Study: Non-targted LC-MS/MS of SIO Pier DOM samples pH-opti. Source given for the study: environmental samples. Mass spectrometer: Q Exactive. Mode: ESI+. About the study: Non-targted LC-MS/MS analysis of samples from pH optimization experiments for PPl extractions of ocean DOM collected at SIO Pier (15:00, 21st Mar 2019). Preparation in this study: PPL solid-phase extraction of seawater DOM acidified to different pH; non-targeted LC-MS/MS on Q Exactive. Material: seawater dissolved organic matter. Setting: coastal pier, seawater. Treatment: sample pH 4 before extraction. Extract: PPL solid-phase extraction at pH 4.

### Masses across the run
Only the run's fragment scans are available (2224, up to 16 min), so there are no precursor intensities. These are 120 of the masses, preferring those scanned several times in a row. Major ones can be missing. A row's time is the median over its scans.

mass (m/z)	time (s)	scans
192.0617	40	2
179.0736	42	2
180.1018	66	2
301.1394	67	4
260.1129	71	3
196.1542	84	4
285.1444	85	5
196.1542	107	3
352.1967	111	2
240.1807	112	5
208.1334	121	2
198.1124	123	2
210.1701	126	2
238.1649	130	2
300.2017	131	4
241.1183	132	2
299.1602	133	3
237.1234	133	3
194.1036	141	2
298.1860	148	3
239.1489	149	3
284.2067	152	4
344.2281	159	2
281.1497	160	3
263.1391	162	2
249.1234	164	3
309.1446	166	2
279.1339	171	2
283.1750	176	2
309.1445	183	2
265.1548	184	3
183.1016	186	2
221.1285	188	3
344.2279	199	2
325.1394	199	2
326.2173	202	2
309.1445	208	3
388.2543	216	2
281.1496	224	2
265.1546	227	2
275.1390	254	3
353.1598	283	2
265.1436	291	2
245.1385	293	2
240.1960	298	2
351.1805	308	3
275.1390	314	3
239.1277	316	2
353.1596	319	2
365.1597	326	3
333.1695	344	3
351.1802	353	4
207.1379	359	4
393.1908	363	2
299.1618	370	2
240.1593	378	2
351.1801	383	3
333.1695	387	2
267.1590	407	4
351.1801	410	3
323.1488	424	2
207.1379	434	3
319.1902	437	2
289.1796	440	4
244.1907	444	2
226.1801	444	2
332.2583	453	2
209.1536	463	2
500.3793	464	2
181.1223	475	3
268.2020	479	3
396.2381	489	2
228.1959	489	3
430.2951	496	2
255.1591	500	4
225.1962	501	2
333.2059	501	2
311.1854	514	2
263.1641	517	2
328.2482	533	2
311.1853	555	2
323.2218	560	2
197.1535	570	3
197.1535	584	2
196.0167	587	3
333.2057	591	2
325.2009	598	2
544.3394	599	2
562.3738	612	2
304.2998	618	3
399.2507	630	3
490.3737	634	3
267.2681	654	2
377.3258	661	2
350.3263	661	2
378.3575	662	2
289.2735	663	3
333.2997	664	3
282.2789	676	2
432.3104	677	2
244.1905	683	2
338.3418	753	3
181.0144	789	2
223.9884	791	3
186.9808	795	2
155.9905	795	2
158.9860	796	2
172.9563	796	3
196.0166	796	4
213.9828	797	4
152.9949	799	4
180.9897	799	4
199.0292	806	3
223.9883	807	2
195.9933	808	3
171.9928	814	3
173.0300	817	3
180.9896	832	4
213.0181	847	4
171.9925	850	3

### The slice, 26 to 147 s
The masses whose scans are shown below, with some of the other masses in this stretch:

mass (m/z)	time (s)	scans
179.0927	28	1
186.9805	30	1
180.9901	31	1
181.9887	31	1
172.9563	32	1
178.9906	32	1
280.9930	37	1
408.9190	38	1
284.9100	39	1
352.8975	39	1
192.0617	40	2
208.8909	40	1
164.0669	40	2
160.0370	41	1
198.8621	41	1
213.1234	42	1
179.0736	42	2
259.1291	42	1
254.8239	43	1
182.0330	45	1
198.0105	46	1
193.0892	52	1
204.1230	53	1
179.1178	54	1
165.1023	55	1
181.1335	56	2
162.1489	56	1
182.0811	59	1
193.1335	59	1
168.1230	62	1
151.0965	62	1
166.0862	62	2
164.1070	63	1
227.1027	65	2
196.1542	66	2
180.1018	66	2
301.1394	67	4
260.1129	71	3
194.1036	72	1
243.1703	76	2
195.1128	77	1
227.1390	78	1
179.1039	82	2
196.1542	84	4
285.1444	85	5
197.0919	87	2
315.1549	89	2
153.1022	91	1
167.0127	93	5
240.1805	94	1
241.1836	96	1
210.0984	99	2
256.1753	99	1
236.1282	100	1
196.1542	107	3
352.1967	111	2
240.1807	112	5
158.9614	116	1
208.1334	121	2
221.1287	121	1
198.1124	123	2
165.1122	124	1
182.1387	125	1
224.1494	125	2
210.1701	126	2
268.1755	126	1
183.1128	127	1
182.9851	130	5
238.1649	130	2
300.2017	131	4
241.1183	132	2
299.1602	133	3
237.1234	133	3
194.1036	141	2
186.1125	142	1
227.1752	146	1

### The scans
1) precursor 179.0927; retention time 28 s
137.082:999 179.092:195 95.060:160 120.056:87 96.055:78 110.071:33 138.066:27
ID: Composition C8H11N4O+; not identified further. (p = 1.00).
Peaks: 179.092: C8H11N4O+ (precursor); 137.082: C6H9N4+ loss of C2H2O; 120.056: C6H6N3+ loss of C2H5NO; 96.055: C4H6N3+ loss of C4H5NO; 95.060: C5H7N2+ loss of C3H4N2O

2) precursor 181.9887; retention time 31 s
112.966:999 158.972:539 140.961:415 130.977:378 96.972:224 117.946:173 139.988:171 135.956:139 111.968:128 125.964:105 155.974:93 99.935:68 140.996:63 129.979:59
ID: Likely inorganic or metal-containing ion. (p = 0.80)

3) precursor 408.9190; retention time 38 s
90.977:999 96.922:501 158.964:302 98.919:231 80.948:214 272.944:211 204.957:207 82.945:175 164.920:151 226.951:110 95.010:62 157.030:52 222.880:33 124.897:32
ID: Likely inorganic or metal-containing ion. (p = 0.80)

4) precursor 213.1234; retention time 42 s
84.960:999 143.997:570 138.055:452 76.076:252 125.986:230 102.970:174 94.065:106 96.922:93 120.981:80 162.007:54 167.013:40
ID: Small ions: 138.055 C7H8NO2+, 94.065 C6H8N+, 76.076 C3H10NO+.

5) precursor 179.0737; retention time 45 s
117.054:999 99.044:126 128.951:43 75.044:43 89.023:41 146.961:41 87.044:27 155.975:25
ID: (4-carboxy-3-hydroxybutyl)-dimethylsulfanium, C[S+](C)CCC(O)CC(=O)O or a close isomer (C7H15O3S, [M]+). (p = 0.95).
Peaks: 117.054: C5H9O3+ loss of C2H6S; 99.044: C5H7O2+; 89.023: C3H5O3+ loss of C4H10S; 75.044: C3H7O2+

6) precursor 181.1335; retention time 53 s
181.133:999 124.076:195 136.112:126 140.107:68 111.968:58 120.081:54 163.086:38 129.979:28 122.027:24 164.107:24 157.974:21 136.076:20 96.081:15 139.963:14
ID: Composition C10H17N2O+; not identified further. (p = 0.98).
Peaks: 181.133: C10H17N2O+ (precursor); 164.107: C10H14NO+ loss of NH3; 140.107: C8H14NO+ loss of C2H3N; 136.112: C9H14N+ loss of CH3NO; 136.076: C8H10NO+ loss of C2H7N; 124.076: C7H10NO+ loss of C3H7N; 120.081: C8H10N+ loss of C2H7NO; 96.081: C6H10N+ loss of C4H7NO

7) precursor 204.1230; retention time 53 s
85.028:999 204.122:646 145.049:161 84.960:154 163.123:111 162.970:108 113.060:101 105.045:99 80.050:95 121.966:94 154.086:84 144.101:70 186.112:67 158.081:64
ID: Composition C9H18NO4+; not identified further. (p = 1.00).
Peaks: 204.122: C9H18NO4+ (precursor); 186.112: C9H16NO3+ loss of H2O; 158.081: C7H12NO3+ loss of C2H6O; 154.086: C8H12NO2+; 145.049: C6H9O4+ loss of C3H9N; 144.101: C7H14NO2+ loss of C2H4O2; 113.060: C6H9O2+ loss of C3H9NO2; 85.028: C4H5O2+; 80.050: C5H6N+

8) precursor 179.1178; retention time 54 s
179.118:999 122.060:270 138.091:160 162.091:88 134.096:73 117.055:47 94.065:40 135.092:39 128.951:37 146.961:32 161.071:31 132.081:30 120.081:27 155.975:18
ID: Composition C10H15N2O+; not identified further. (p = 1.00).
Peaks: 179.118: C10H15N2O+ (precursor); 162.091: C10H12NO+ loss of NH3; 138.091: C8H12NO+ loss of C2H3N; 135.092: C8H11N2+ loss of C2H4O; 134.096: C9H12N+ loss of CH3NO; 132.081: C9H10N+ loss of CH5NO; 122.060: C7H8NO+ loss of C3H7N; 120.081: C8H10N+ loss of C2H5NO; 94.065: C6H8N+ loss of C4H7NO

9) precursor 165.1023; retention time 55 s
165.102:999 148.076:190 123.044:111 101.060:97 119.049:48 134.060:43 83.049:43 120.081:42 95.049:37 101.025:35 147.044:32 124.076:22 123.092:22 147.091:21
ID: Composition C9H13N2O+; not identified further. (p = 0.96).
Peaks: 165.102: C9H13N2O+ (precursor); 148.076: C9H10NO+ loss of NH3; 147.091: C9H11N2+ loss of H2O; 134.060: C8H8NO+ loss of CH5N; 124.076: C7H10NO+ loss of C2H3N; 123.092: C7H11N2+ loss of C2H2O; 120.081: C8H10N+ loss of CH3NO; 119.049: C8H7O+ loss of CH6N2; 95.049: C6H7O+ loss of C3H6N2; 83.049: C5H7O+ loss of C4H6N2

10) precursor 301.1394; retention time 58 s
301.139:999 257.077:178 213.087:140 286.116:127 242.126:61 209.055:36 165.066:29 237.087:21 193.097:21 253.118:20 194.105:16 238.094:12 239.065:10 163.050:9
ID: C13H21N2O6+; most likely C13H20N2O6 as [M+H]+. No structure assigned. (p = 0.97).
Peaks: 301.139: C13H21N2O6+ (precursor); 286.116: C12H18N2O6+•; 257.077: C10H13N2O6+ loss of C3H8; 253.118: C12H17N2O4+ loss of CH4O2; 242.126: C11H18N2O4+•; 237.087: C11H13N2O4+; 213.087: C9H13N2O4+ loss of C4H8O2; 193.097: C10H13N2O2+; 165.066: C8H9N2O2+; 163.050: C8H7N2O2+

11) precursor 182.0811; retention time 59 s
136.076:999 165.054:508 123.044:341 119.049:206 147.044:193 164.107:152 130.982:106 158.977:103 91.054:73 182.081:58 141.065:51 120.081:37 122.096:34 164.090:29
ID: C9H11NO3, seen as [M+H]+. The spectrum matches Tyrosine, NC(Cc1ccc(O)cc1)C(=O)O (MSI level 2).
Peaks: 182.081: C9H12NO3+ (precursor); 165.054: C9H9O3+ loss of NH3; 147.044: C9H7O2+ loss of H2O + NH3; 136.076: C8H10NO+ loss of CH2O2; 123.044: C7H7O2+ loss of C2H5NO; 119.049: C8H7O+ loss of CH5NO2; 91.054: C7H7+ loss of C2H5NO3

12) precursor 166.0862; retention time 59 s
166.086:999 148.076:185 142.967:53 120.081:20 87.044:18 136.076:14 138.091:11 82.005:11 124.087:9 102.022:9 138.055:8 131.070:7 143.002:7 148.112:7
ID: C9H12NO2+; most likely C9H11NO2 as [M+H]+. No structure assigned. (p = 0.83).
Structure candidates for C9H11NO2 [M+H]+, most likely first: Atrolactamide, CC(O)(C(N)=O)c1ccccc1 14%; not listed 86%
Peaks: 166.086: C9H12NO2+ (precursor); 148.076: C9H10NO+ loss of H2O; 138.091: C8H12NO+ loss of CO; 138.055: C7H8NO2+ loss of C2H4; 136.076: C8H10NO+ loss of CH2O; 120.081: C8H10N+ loss of CH2O2; 87.044: C4H7O2+ loss of C5H5N

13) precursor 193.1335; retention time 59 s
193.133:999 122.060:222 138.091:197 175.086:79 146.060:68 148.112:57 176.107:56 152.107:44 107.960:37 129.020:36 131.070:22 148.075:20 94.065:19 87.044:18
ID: Composition C11H17N2O+; not identified further. (p = 0.98).
Peaks: 193.133: C11H17N2O+ (precursor); 176.107: C11H14NO+ loss of NH3; 152.107: C9H14NO+ loss of C2H3N; 148.112: C10H14N+ loss of CH3NO; 148.075: C9H10NO+ loss of C2H7N; 138.091: C8H12NO+ loss of C3H5N; 122.060: C7H8NO+ loss of C4H9N; 94.065: C6H8N+ loss of C5H9NO

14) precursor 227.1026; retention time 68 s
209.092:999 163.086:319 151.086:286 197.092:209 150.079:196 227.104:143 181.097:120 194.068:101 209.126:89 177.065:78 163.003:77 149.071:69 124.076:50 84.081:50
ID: C10H15N2O4+; most likely C10H14N2O4 as [M+H]+. No structure assigned. (p = 0.96). Class: Carboxylic acids and derivatives.
Peaks: 227.104: C10H15N2O4+ (precursor); 209.092: C10H13N2O3+ loss of H2O; 197.092: C9H13N2O3+ loss of CH2O; 194.068: C9H10N2O3+•; 181.097: C9H13N2O2+ loss of CH2O2; 177.065: C9H9N2O2+; 163.086: C9H11N2O+ loss of CH2O2 + H2O; 151.086: C8H11N2O+ loss of C2H4O3; 150.079: C8H10N2O+•; 149.071: C8H9N2O+ loss of C2H6O3; 124.076: C7H10NO+; 84.081: C5H10N+

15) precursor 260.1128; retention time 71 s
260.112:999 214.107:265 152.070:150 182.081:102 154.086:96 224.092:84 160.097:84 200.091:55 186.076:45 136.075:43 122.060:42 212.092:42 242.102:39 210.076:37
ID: C11H18NO6+; most likely C11H17NO6 as [M+H]+. No structure assigned. (p = 0.97).
Peaks: 260.112: C11H18NO6+ (precursor); 242.102: C11H16NO5+ loss of H2O; 224.092: C11H14NO4+ loss of 2 H2O; 214.107: C10H16NO4+ loss of CH2O2; 212.092: C10H14NO4+ loss of CH4O2; 210.076: C10H12NO4+; 200.091: C9H14NO4+ loss of C2H4O2; 186.076: C8H12NO4+ loss of C3H6O2; 182.081: C9H12NO3+ loss of C2H6O3; 160.097: C7H14NO3+; 154.086: C8H12NO2+; 152.070: C8H10NO2+; 136.075: C8H10NO+; 122.060: C7H8NO+

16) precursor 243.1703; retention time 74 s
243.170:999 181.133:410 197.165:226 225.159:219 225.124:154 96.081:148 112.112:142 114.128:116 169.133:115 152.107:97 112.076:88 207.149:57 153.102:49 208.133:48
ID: Composition C12H23N2O3+; not identified further. (p = 0.98).
Peaks: 243.170: C12H23N2O3+ (precursor); 225.159: C12H21N2O2+ loss of H2O; 208.133: C12H18NO2+ loss of H2O + NH3; 207.149: C12H19N2O+ loss of 2 H2O; 197.165: C11H21N2O+ loss of CH2O2; 181.133: C10H17N2O+ loss of C2H6O2; 169.133: C9H17N2O+ loss of C3H6O2; 153.102: C8H13N2O+ loss of C4H10O2; 152.107: C9H14NO+ loss of C3H9NO2; 114.128: C7H16N+; 112.112: C7H14N+; 112.076: C6H10NO+; 96.081: C6H10N+

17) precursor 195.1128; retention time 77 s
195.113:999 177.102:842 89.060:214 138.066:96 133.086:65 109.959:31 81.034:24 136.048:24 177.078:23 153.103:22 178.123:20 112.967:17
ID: Composition C10H15N2O2+; not identified further. (p = 0.99).
Peaks: 195.113: C10H15N2O2+ (precursor); 177.102: C10H13N2O+ loss of H2O

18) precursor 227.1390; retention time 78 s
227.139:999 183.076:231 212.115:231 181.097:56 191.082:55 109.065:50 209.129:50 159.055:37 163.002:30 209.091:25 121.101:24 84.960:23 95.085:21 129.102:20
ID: C11H19N2O3+; most likely C11H18N2O3 as [M+H]+. No structure assigned. (p = 0.77).
Peaks: 227.139: C11H19N2O3+ (precursor); 212.115: C10H16N2O3+•; 209.129: C11H17N2O2+ loss of H2O; 183.076: C8H11N2O3+ loss of C3H8; 181.097: C9H13N2O2+ loss of C2H6O; 129.102: C6H13N2O+ loss of C5H6O2; 121.101: C9H13+; 109.065: C7H9O+; 95.085: C7H11+

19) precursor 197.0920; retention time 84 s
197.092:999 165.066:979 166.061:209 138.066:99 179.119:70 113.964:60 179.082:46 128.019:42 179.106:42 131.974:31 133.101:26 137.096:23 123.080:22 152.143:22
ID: Composition C9H13N2O3+; not identified further. May be an in-source fragment. (p = 0.98).
Peaks: 197.092: C9H13N2O3+ (precursor); 179.082: C9H11N2O2+ loss of H2O; 165.066: C8H9N2O2+ loss of CH4O

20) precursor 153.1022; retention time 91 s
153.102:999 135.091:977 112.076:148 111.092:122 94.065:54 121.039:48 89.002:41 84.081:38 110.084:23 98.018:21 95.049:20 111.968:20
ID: C8H13N2O+; most likely C8H12N2O as [M+H]+. No structure assigned. (p = 0.82).
Peaks: 153.102: C8H13N2O+ (precursor); 135.091: C8H11N2+ loss of H2O; 112.076: C6H10NO+ loss of C2H3N; 111.092: C6H11N2+ loss of C2H2O; 94.065: C6H8N+ loss of C2H5NO

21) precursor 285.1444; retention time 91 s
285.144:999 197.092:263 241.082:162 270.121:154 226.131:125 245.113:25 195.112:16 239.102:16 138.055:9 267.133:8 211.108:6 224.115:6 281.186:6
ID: [M+H]+ of Palythene (C13H20N2O5); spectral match. CC=CNC1=C(OC)C(=NCC(=O)O)CC(O)(CO)C1 The isomer CCC=NC1=C(OC)C(=NCC(=O)O)CC(O)(CO)C1 fits about as well.
Peaks: 285.144: C13H21N2O5+ (precursor); 270.121: C12H18N2O5+•; 267.133: C13H19N2O4+ loss of H2O; 241.082: C10H13N2O5+ loss of C3H8; 239.102: C11H15N2O4+ loss of C2H6O; 226.131: C11H18N2O3+•; 197.092: C9H13N2O3+ loss of C4H8O2; 195.112: C10H15N2O2+ loss of C3H6O3; 138.055: C7H8NO2+

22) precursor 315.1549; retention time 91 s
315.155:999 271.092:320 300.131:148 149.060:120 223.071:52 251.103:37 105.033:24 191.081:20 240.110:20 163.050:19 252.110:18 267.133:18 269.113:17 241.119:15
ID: C14H23N2O6+; most likely C14H22N2O6 as [M+H]+. No structure assigned. (p = 0.77).
Peaks: 315.155: C14H23N2O6+ (precursor); 300.131: C13H20N2O6+•; 271.092: C11H15N2O6+ loss of C3H8; 269.113: C12H17N2O5+ loss of C2H6O; 267.133: C13H19N2O4+ loss of CH4O2; 251.103: C12H15N2O4+; 241.119: C11H17N2O4+ loss of C3H6O2; 163.050: C8H7N2O2+; 149.060: C9H9O2+; 105.033: C7H5O+

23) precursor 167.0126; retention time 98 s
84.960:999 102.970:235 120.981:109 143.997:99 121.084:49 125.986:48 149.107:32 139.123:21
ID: Likely inorganic or metal-containing ion. (p = 0.80)

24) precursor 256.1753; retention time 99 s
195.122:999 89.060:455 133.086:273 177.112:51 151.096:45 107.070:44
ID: C10H26NO6+; most likely C10H22O6 as [M+NH4]+. No structure assigned. (p = 0.97). Class: Organooxygen compounds.
Structure candidates for C10H22O6 [M+NH4]+, most likely first: pentaethylene glycol, OCCOCCOCCOCCOCCO 18%; CC(O)OCCOCCOCCOCCO (in silico) 10%; not listed 72%
Peaks: 195.122: C8H19O5+ loss of C2H7NO; 177.112: C8H17O4+; 151.096: C6H15O4+; 133.086: C6H13O3+; 107.070: C4H11O3+; 89.060: C4H9O2+

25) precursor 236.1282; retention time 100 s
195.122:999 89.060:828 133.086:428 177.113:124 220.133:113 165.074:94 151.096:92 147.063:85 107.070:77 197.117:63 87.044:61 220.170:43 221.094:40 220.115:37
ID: Small ions: 89.060 C4H9O2+, 87.044 C4H7O2+. Possible markers: 89.060 (polyethylene glycol unit).

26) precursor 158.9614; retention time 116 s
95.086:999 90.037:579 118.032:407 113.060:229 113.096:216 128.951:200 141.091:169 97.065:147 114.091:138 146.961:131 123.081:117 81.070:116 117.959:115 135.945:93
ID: Mass differences fit CH2O to 128.951.

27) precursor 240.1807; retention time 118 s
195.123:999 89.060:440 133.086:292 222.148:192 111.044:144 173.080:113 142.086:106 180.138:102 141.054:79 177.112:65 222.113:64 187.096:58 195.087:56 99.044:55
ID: C10H26NO5+; most likely C10H22O5 as [M+NH4]+. No structure assigned. (p = 0.87).
Structure candidates for C10H22O5 [M+NH4]+, most likely first: 3,6,9,12-Tetraoxatetradecan-1-ol, CCOCCOCCOCCOCCO 43%; not listed 57%
Peaks: 195.123: C8H19O5+ loss of C2H7N; 177.112: C8H17O4+; 111.044: C6H7O2+; 99.044: C5H7O2+; 89.060: C4H9O2+

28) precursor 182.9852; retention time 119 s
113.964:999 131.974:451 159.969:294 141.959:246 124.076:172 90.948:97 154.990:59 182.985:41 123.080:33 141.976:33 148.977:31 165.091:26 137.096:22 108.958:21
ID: Likely iron adduct ion: FeC5H7N2O2+. A better scan would help confirm this. (p = 0.89)

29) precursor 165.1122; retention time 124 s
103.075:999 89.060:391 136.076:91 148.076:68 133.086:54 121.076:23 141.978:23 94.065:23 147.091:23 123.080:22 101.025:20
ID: Likely Triethylene glycol monomethyl ether, COCCOCCOCCO (C7H16O4, [M+H]+). (p = 0.72).
Structure candidates for C7H16O4 [M+H]+, most likely first: Triethylene glycol monomethyl ether, COCCOCCOCCO 72%; not listed 28%
Peaks: 133.086: C6H13O3+ loss of CH4O; 103.075: C5H11O2+ (piece *CCOCCOC); 89.060: C4H9O2+ loss of C3H8O2

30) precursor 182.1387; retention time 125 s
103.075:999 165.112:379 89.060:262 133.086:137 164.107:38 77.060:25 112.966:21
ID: Comes out with scan 29, and together they fit one molecule, C7H16O4, as [M+H]+ there and [M+NH4]+ here. Likely Triethylene glycol monomethyl ether, COCCOCCOCCO (C7H16O4, [M+NH4]+). (p = 0.80).
Structure candidates for C7H16O4 [M+NH4]+, most likely first: Triethylene glycol monomethyl ether, COCCOCCOCCO 80%; not listed 20%
Peaks: 165.112: C7H17O4+ loss of NH3; 133.086: C6H13O3+; 103.075: C5H11O2+ (piece *CCOCCOC); 89.060: C4H9O2+

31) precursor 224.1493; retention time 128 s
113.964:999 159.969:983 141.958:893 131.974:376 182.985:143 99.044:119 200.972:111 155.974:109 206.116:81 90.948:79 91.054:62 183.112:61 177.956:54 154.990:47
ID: Unassigned.

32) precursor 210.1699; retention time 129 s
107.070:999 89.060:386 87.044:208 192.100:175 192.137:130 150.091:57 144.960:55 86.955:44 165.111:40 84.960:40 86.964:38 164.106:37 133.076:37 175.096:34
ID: Tentative composition C9H24NO4+. (p = 0.68).
Peaks: 107.070: C4H11O3+; 89.060: C4H9O2+; 87.044: C4H7O2+

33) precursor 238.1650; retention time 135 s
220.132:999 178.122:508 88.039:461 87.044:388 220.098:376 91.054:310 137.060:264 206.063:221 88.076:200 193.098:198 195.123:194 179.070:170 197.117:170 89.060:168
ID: Tentative composition C10H24NO5+. This ion alone may not settle the call.

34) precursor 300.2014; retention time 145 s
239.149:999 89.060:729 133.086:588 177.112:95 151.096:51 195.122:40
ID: Tentatively Hexaethylene glycol, OCCOCCOCCOCCOCCOCCO (C12H26O7, [M+NH4]+). (p = 0.53).
Structure candidates for C12H26O7 [M+NH4]+, most likely first: Hexaethylene glycol, OCCOCCOCCOCCOCCOCCO 53%; CC(O)OCCOCCOCCOCCOCCO 12%; not listed 35%
Peaks: 239.149: C10H23O6+ loss of C2H7NO; 151.096: C6H15O4+; 133.086: C6H13O3+; 89.060: C4H9O2+

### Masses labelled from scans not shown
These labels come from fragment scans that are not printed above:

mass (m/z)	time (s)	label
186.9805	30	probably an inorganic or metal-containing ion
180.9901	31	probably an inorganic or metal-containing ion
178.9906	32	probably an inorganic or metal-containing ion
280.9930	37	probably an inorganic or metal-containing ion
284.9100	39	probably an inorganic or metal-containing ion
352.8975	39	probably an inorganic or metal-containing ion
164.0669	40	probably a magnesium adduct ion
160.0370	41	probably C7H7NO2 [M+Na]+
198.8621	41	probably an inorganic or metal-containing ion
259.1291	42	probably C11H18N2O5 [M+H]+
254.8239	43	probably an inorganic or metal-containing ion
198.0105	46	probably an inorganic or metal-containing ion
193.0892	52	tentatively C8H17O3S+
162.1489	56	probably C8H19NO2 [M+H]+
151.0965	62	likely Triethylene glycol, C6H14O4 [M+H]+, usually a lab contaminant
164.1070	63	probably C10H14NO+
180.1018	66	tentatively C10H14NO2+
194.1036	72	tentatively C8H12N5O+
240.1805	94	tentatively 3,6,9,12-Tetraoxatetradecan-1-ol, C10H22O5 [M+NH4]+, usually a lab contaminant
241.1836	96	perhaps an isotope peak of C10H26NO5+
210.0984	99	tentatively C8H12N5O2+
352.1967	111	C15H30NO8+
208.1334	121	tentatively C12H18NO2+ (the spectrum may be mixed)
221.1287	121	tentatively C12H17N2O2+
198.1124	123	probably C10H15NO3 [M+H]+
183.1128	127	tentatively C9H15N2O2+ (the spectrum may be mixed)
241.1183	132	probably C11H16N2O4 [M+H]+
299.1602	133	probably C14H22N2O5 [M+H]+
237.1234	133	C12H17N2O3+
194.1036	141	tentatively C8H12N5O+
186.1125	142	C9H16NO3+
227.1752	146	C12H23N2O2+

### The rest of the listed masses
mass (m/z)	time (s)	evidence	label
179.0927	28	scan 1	C8H11N4O+
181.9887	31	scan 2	probably an inorganic or metal-containing ion
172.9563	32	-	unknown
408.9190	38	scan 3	probably an inorganic or metal-containing ion
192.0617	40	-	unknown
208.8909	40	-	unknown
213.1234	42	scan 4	unknown
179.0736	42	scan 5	(4-carboxy-3-hydroxybutyl)-dimethylsulfanium or an isomer, C7H15O3S [M]+
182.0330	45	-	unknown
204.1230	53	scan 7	C9H18NO4+
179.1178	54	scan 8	C10H15N2O+
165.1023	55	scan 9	C9H13N2O+
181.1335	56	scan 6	C10H17N2O+
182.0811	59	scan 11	putatively Tyrosine, C9H11NO3 [M+H]+
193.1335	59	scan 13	C11H17N2O+
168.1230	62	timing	probably [M+NH4]+ of the molecule that gives 151.0965 (likely Triethylene glycol), usually a lab contaminant
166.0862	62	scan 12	probably C9H11NO2 [M+H]+
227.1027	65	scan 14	probably C10H14N2O4 [M+H]+
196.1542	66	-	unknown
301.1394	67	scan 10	probably C13H20N2O6 [M+H]+
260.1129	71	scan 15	probably C11H17NO6 [M+H]+
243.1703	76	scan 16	C12H23N2O3+
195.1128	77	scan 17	C10H15N2O2+
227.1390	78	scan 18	probably C11H18N2O3 [M+H]+
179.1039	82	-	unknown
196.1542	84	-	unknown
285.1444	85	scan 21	putatively Palythene or an isomer, C13H20N2O5 [M+H]+
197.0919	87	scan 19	C9H13N2O3+
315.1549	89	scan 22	probably C14H22N2O6 [M+H]+
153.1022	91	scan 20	probably C8H12N2O [M+H]+
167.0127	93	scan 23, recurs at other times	probably an inorganic or metal-containing ion (perhaps background, or a peak's tail)
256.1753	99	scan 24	probably C10H22O6 [M+NH4]+
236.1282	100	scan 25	unknown
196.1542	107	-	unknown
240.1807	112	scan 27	probably C10H22O5 [M+NH4]+
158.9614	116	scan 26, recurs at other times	unknown (perhaps background, or a peak's tail)
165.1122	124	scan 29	likely Triethylene glycol monomethyl ether, C7H16O4 [M+H]+, usually a lab contaminant
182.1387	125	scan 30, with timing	probably [M+NH4]+ of the molecule that gives 165.1122 (likely Triethylene glycol monomethyl ether), usually a lab contaminant
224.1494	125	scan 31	unknown
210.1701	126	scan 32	tentatively C9H24NO4+
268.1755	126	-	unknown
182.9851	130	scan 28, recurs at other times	probably an iron adduct ion (perhaps background, or a peak's tail)
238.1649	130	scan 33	tentatively C10H24NO5+
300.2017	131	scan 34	tentatively Hexaethylene glycol, C12H26O7 [M+NH4]+, usually a lab contaminant

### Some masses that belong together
- At 62 s, 2 masses probably come from one molecule, likely Triethylene glycol (C6H14O4), usually a lab contaminant: 151.0965 [M+H]+ and 168.1230 [M+NH4]+.
- At 124 s, 2 masses probably come from one molecule, likely Triethylene glycol monomethyl ether (C7H16O4), usually a lab contaminant: 165.1122 [M+H]+ and 182.1387 [M+NH4]+.